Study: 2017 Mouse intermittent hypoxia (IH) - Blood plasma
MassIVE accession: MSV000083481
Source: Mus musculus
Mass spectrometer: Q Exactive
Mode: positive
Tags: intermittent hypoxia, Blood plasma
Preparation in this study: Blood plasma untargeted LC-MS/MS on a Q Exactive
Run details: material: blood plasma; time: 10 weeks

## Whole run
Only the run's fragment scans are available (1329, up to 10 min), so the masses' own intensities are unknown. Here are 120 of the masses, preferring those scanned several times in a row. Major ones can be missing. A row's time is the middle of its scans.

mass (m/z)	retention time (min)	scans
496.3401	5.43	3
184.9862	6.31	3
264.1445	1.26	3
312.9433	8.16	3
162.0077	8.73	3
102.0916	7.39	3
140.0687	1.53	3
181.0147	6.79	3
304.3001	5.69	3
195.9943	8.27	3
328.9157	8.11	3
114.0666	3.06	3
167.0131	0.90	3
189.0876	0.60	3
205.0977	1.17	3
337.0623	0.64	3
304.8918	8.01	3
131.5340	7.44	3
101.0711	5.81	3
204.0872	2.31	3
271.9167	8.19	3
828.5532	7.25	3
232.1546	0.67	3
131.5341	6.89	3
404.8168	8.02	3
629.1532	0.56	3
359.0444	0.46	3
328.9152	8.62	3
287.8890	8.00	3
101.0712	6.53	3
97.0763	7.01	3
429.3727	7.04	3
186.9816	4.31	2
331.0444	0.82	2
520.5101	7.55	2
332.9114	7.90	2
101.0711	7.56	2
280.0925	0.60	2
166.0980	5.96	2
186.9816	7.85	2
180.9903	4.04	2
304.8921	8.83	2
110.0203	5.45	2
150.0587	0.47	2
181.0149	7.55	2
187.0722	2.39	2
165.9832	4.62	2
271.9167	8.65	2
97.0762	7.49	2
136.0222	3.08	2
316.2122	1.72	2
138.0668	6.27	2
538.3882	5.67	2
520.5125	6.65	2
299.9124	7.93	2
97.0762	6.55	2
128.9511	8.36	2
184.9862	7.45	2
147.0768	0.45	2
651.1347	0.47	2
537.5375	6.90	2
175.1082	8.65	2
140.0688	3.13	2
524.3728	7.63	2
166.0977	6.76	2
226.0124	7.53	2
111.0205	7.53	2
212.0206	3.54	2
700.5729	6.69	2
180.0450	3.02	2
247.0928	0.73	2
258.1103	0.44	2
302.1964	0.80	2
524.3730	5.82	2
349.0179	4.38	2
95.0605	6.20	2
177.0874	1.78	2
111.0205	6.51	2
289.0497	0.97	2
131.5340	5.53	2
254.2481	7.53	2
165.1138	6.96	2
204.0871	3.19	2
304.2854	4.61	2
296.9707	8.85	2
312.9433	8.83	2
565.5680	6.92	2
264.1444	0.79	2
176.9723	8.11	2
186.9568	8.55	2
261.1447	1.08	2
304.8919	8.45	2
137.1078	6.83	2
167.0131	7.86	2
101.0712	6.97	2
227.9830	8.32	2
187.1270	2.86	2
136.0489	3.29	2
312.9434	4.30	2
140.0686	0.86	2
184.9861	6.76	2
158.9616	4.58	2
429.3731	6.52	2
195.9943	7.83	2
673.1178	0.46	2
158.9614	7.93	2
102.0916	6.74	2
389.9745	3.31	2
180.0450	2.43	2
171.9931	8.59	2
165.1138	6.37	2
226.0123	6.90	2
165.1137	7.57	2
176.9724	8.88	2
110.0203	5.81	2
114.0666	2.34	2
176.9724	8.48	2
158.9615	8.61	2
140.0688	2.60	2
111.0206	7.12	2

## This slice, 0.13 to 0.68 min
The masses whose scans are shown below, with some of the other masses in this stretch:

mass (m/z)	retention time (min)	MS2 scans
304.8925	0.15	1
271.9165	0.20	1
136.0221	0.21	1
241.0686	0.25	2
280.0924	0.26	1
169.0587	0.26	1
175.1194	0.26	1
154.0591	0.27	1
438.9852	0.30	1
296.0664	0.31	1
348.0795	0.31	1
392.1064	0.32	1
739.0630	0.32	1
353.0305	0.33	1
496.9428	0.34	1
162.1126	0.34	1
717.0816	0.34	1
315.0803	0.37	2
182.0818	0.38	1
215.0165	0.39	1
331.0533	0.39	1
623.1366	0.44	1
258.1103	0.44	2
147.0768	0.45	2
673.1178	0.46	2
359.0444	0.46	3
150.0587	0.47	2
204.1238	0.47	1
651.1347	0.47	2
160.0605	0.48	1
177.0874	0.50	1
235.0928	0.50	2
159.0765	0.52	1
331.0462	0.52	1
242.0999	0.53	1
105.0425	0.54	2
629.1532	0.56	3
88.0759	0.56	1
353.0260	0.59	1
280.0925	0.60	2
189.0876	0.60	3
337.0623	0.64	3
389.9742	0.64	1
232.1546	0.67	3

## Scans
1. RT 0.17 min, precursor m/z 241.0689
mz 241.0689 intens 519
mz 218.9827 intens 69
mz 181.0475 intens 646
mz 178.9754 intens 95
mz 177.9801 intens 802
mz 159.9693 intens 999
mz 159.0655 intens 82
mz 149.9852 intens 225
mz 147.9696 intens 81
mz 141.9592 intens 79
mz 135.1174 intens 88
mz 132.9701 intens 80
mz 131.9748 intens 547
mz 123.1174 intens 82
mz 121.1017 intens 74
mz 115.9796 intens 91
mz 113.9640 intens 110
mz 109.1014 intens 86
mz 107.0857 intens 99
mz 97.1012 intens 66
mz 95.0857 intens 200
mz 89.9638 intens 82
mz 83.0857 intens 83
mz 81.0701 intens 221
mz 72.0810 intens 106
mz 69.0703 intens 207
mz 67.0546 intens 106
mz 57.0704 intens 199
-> Fragments: 181.0475 C7H10NaO4+, 81.0701 C6H9+, 69.0703 C5H9+. Composition C9H14NaO6+; not identified further. Some main peaks are unassigned, so the spectrum may be mixed.

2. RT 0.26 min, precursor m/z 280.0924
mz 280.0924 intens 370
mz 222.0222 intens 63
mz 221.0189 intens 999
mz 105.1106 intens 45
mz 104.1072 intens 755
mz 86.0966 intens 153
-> C8H20NO6P, seen as [M+Na]+; assigned to Glycero-3-phosphocholine, C[N+](C)(C)CCOP(=O)([O-])OCC(O)CO. Estimated probability 0.98. Class: Glycerophospholipids.
Chance of each structure for C8H20NO6P [M+Na]+: 0.98 Glycero-3-phosphocholine, C[N+](C)(C)CCOP(=O)([O-])OCC(O)CO; 0.02 none of these

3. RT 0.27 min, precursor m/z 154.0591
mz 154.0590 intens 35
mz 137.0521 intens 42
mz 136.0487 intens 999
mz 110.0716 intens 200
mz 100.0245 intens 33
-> [M+Na]+ of C4H9N3O2, probably Creatine, CN(CC(=O)O)C(=N)N. Estimated probability 0.73. Class: Carboxylic acids and derivatives. Another ion of the same compound would help confirm this.

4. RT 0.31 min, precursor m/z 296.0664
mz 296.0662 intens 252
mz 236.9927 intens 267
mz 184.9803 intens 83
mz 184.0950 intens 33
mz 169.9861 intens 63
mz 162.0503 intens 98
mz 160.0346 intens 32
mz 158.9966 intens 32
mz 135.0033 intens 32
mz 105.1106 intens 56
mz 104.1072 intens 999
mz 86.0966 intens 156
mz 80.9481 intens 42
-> Elutes with scan 2, and the two masses fit one molecule, C8H20NO6P, as [M+Na]+ there and [M+K]+ here. Peaks explained: 236.9927 C5H11KO6P+, 104.1072 C5H14NO+, 86.0966 C5H12N+. [M+K]+ of C8H20NO6P, probably Glycero-3-phosphocholine, C[N+](C)(C)CCOP(=O)([O-])OCC(O)CO. Estimated probability 0.83. Class: Glycerophospholipids.
Chance of each structure for C8H20NO6P [M+K]+: 0.83 Glycero-3-phosphocholine, C[N+](C)(C)CCOP(=O)([O-])OCC(O)CO; 0.17 none of these

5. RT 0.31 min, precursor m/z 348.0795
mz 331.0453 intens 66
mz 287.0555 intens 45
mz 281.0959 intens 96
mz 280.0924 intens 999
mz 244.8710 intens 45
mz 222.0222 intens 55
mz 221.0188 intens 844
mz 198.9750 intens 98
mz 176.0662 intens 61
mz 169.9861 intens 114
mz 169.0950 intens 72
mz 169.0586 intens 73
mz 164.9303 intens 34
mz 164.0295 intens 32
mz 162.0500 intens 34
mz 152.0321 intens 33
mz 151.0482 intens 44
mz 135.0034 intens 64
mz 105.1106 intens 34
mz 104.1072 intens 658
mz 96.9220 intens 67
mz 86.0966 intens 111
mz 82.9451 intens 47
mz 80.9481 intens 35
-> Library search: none. No confident formula. By mass alone: 104.1072 C5H14NO+, 86.0966 C5H12N+. Commonly read as 104.1072 (choline), though other structures fit.

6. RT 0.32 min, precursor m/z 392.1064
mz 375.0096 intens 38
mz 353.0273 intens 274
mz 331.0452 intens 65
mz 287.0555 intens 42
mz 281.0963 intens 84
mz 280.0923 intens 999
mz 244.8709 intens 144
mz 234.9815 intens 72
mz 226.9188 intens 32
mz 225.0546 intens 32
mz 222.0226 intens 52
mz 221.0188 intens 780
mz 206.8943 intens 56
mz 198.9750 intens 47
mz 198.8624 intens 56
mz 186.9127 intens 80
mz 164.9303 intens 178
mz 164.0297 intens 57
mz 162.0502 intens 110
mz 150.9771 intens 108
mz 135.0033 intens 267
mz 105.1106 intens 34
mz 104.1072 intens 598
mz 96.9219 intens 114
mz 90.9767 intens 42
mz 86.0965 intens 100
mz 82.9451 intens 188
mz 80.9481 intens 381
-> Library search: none. No confident formula. By mass alone: 104.1072 C5H14NO+, 86.0965 C5H12N+. Commonly read as 104.1072 (choline), though other structures fit.

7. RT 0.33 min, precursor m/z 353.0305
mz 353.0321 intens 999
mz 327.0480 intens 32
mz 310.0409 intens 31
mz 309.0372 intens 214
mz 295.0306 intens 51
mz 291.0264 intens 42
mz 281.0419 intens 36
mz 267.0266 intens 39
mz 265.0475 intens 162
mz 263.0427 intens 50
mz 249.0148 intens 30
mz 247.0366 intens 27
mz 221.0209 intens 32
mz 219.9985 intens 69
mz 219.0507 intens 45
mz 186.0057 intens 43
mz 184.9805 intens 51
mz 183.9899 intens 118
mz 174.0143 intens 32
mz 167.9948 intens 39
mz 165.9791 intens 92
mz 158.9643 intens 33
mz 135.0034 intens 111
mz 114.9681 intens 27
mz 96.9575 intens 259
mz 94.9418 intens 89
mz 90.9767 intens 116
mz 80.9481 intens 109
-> Likely calcium adduct ion: CaC13H12N3O5Na+. Estimated probability 0.70.

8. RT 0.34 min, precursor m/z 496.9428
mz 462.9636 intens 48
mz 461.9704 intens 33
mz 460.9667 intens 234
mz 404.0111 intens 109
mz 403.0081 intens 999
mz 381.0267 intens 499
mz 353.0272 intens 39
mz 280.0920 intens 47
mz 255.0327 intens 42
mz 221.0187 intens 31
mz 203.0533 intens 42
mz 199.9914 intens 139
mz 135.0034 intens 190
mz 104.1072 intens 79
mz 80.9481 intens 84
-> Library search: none. No confident formula. Losses from the precursor: HCl to 460.9667. By mass alone: 104.1072 C5H14NO+.

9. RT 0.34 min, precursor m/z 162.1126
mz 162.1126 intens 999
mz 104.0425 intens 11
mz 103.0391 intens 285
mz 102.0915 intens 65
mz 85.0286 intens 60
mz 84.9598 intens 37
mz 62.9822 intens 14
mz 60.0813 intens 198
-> Composition C7H16NO3+; not identified further. Estimated probability 1.00.

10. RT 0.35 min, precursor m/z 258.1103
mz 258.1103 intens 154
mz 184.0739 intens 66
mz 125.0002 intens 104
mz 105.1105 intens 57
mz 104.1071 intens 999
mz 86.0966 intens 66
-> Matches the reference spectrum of Glycero-3-phosphocholine. Formula C8H21NO6P, ion [M]+, structure C[N+](C)(C)CCOP(=O)(O)OCC(O)CO. Regioisomers cannot be ruled out by MS2. Compound class: Glycerophospholipids.

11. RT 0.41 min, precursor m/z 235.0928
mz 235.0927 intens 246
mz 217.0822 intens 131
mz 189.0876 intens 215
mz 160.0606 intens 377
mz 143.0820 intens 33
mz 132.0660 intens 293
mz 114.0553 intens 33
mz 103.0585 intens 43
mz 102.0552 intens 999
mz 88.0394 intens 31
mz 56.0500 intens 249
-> [M+H]+ of C8H14N2O6; best candidate, uncertain: Ethylenediaminetriacetic acid, O=C(O)CNCCN(CC(=O)O)CC(=O)O. Estimated probability 0.56. Class: Carboxylic acids and derivatives.
Chance of each structure for C8H14N2O6 [M+H]+: 0.56 Ethylenediaminetriacetic acid, O=C(O)CNCCN(CC(=O)O)CC(=O)O; 0.44 none of these

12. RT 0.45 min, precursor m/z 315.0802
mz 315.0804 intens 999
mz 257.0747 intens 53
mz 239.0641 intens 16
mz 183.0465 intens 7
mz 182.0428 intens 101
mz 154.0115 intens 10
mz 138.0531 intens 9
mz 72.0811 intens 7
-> Assigned ions: 257.0747 C8H14N2NaO6+, 239.0641 C8H12N2NaO5+, 182.0428 C6H9NNaO4+, 154.0115 C4H5NNaO4+, 138.0531 C5H9NNaO2+, 72.0811 C4H10N+. C10H16N2O8, seen as [M+Na]+. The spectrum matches EDTA, O=C(O)CN(CCN(CC(=O)O)CC(=O)O)CC(=O)O (MSI level 2). (Carboxylic acids and derivatives)

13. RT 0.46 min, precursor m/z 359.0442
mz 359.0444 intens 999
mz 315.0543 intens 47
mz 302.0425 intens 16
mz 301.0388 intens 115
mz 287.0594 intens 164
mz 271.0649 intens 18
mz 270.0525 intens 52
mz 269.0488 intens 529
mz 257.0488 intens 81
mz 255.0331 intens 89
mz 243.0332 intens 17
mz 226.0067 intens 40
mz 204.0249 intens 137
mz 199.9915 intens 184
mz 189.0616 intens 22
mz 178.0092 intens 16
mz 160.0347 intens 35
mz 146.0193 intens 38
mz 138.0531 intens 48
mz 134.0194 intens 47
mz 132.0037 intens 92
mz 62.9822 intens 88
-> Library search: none. Tentative formulas, best first: C15H11N4O5S+, score 0.13.

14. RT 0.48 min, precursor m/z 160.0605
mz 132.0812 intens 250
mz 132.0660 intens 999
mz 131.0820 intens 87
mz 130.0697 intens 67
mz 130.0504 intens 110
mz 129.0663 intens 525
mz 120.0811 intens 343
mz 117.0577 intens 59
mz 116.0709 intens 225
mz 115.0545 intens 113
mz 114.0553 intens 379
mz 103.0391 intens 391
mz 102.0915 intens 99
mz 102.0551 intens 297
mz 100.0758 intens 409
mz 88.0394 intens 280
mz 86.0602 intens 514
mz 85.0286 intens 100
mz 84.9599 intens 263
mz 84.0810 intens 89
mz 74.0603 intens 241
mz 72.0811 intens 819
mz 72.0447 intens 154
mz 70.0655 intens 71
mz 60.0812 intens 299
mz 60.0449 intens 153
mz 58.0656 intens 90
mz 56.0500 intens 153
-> Tentative composition C6H10NO4+. Estimated probability 0.65.
Chance of each structure for C6H11NO5 [M+H-H2O]+: 0.15 N-(2-hydroxyethyl)iminodiacetic acid, O=C(O)CN(CCO)CC(=O)O; 0.85 none of these

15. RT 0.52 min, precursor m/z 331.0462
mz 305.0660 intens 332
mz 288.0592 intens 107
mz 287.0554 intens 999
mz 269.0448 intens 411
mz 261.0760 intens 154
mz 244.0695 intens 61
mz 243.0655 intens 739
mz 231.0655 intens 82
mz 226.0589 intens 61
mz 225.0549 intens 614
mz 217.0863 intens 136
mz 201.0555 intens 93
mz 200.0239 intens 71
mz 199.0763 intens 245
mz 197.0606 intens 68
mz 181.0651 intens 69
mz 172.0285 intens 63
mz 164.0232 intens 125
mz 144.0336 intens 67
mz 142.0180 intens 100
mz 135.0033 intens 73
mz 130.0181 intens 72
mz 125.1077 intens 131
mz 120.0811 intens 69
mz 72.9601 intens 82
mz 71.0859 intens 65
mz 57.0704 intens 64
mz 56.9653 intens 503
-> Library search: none. No confident formula. Losses from the precursor: CO2 to 287.0554. By mass alone: 125.1077 C7H13N2+, 120.0811 C8H10N+, 71.0859 C5H11+, 57.0704 C4H9+.

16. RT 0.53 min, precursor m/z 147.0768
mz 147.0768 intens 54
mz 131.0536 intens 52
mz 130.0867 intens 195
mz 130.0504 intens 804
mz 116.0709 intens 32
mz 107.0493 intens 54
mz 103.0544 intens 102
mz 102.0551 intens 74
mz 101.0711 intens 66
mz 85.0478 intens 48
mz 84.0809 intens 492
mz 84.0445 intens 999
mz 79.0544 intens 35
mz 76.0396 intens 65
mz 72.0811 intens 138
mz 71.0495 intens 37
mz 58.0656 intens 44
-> [M+H]+ of C5H10N2O3, probably Glutamine, NC(=O)CCC(N)C(=O)O. Estimated probability 0.88. Class: Carboxylic acids and derivatives.
Chance of each structure for C5H10N2O3 [M+H]+: 0.88 Glutamine, NC(=O)CCC(N)C(=O)O; 0.12 none of these

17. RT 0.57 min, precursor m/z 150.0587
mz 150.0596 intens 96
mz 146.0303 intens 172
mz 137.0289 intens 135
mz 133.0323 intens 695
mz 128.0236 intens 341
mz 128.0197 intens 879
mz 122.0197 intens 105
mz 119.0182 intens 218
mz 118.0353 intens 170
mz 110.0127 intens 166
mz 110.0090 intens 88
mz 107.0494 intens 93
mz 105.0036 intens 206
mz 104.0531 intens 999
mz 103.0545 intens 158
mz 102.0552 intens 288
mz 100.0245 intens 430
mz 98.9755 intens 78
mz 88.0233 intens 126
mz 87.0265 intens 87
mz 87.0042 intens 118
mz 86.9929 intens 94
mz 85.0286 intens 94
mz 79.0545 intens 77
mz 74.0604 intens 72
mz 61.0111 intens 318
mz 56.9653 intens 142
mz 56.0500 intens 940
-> Assigned product ions: 104.0531 C4H10NS+, 56.0500 C3H6N+. [M+H]+ of C5H11NO2S, probably Methionine, CSCCC(N)C(=O)O.

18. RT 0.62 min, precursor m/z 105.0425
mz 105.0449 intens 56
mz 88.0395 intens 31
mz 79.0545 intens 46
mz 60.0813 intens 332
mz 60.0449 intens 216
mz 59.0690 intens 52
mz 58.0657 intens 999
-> Composition C4H6N2Na+; not identified further. Another ion of the same compound would help confirm this.

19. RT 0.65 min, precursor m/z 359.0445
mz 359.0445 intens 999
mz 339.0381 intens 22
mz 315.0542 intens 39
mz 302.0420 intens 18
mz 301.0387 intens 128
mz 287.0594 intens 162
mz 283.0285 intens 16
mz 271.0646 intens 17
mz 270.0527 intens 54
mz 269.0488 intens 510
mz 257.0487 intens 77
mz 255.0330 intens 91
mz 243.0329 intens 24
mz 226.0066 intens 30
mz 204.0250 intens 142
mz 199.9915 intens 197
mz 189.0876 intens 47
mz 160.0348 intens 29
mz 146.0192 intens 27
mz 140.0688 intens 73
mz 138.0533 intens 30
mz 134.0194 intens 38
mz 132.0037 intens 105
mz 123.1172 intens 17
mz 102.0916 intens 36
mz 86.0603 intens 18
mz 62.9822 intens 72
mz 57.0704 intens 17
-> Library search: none. Tentative formulas, best first: C15H11N4O5S+, score 0.36.

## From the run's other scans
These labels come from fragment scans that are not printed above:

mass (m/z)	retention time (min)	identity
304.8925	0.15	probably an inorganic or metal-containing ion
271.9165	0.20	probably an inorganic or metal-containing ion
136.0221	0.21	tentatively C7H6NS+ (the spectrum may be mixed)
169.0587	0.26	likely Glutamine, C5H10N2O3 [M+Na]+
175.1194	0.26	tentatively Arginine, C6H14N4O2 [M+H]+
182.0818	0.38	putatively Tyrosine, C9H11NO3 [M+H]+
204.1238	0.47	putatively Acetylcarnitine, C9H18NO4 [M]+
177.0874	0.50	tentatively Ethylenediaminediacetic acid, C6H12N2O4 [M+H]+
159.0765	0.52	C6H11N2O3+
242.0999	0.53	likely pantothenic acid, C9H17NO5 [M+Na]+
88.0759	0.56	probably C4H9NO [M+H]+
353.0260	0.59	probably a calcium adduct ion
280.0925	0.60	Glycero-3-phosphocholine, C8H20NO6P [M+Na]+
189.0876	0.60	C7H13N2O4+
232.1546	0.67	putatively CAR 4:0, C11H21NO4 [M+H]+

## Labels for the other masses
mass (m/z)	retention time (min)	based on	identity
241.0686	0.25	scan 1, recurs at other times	probably C9H14NaO6+ (the spectrum may be mixed) (perhaps background, or a peak's tail)
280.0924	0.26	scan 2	Glycero-3-phosphocholine, C8H20NO6P [M+Na]+
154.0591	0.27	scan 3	likely Creatine, C4H9N3O2 [M+Na]+
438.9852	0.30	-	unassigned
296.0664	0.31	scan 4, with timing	probably [M+K]+ of the molecule that gives 280.0924 (Glycero-3-phosphocholine)
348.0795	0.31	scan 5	unassigned
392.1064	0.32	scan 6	unassigned
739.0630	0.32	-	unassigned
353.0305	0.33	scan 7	probably a calcium adduct ion
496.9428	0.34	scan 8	unassigned
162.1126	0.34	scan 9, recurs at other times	C7H16NO3+ (perhaps background, or a peak's tail)
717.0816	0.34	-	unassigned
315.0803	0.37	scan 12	putatively EDTA, C10H16N2O8 [M+Na]+, usually a lab contaminant
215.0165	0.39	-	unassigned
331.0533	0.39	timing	probably [M+K]+ of the molecule that gives 315.0803 (putatively EDTA), usually a lab contaminant
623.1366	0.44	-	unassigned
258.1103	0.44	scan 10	putatively Glycero-3-phosphocholine, C8H21NO6P [M]+
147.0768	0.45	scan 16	likely Glutamine, C5H10N2O3 [M+H]+
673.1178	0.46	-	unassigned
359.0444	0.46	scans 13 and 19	unassigned
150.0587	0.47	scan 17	likely Methionine, C5H11NO2S [M+H]+
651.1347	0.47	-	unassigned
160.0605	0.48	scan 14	tentatively C6H10NO4+
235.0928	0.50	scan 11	tentatively Ethylenediaminetriacetic acid, C8H14N2O6 [M+H]+
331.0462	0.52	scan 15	unassigned
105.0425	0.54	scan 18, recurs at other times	probably C4H6N2Na+ (perhaps background, or a peak's tail)
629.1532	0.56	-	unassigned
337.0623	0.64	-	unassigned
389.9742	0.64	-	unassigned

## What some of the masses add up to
- At 0.26 min, 2 masses probably come from one molecule, Glycero-3-phosphocholine (C8H20NO6P): 280.0924 [M+Na]+ and 296.0664 [M+K]+.
- At 0.37 min, 2 masses probably come from one molecule, putatively EDTA (C10H16N2O8), usually a lab contaminant: 315.0803 [M+Na]+ and 331.0533 [M+K]+.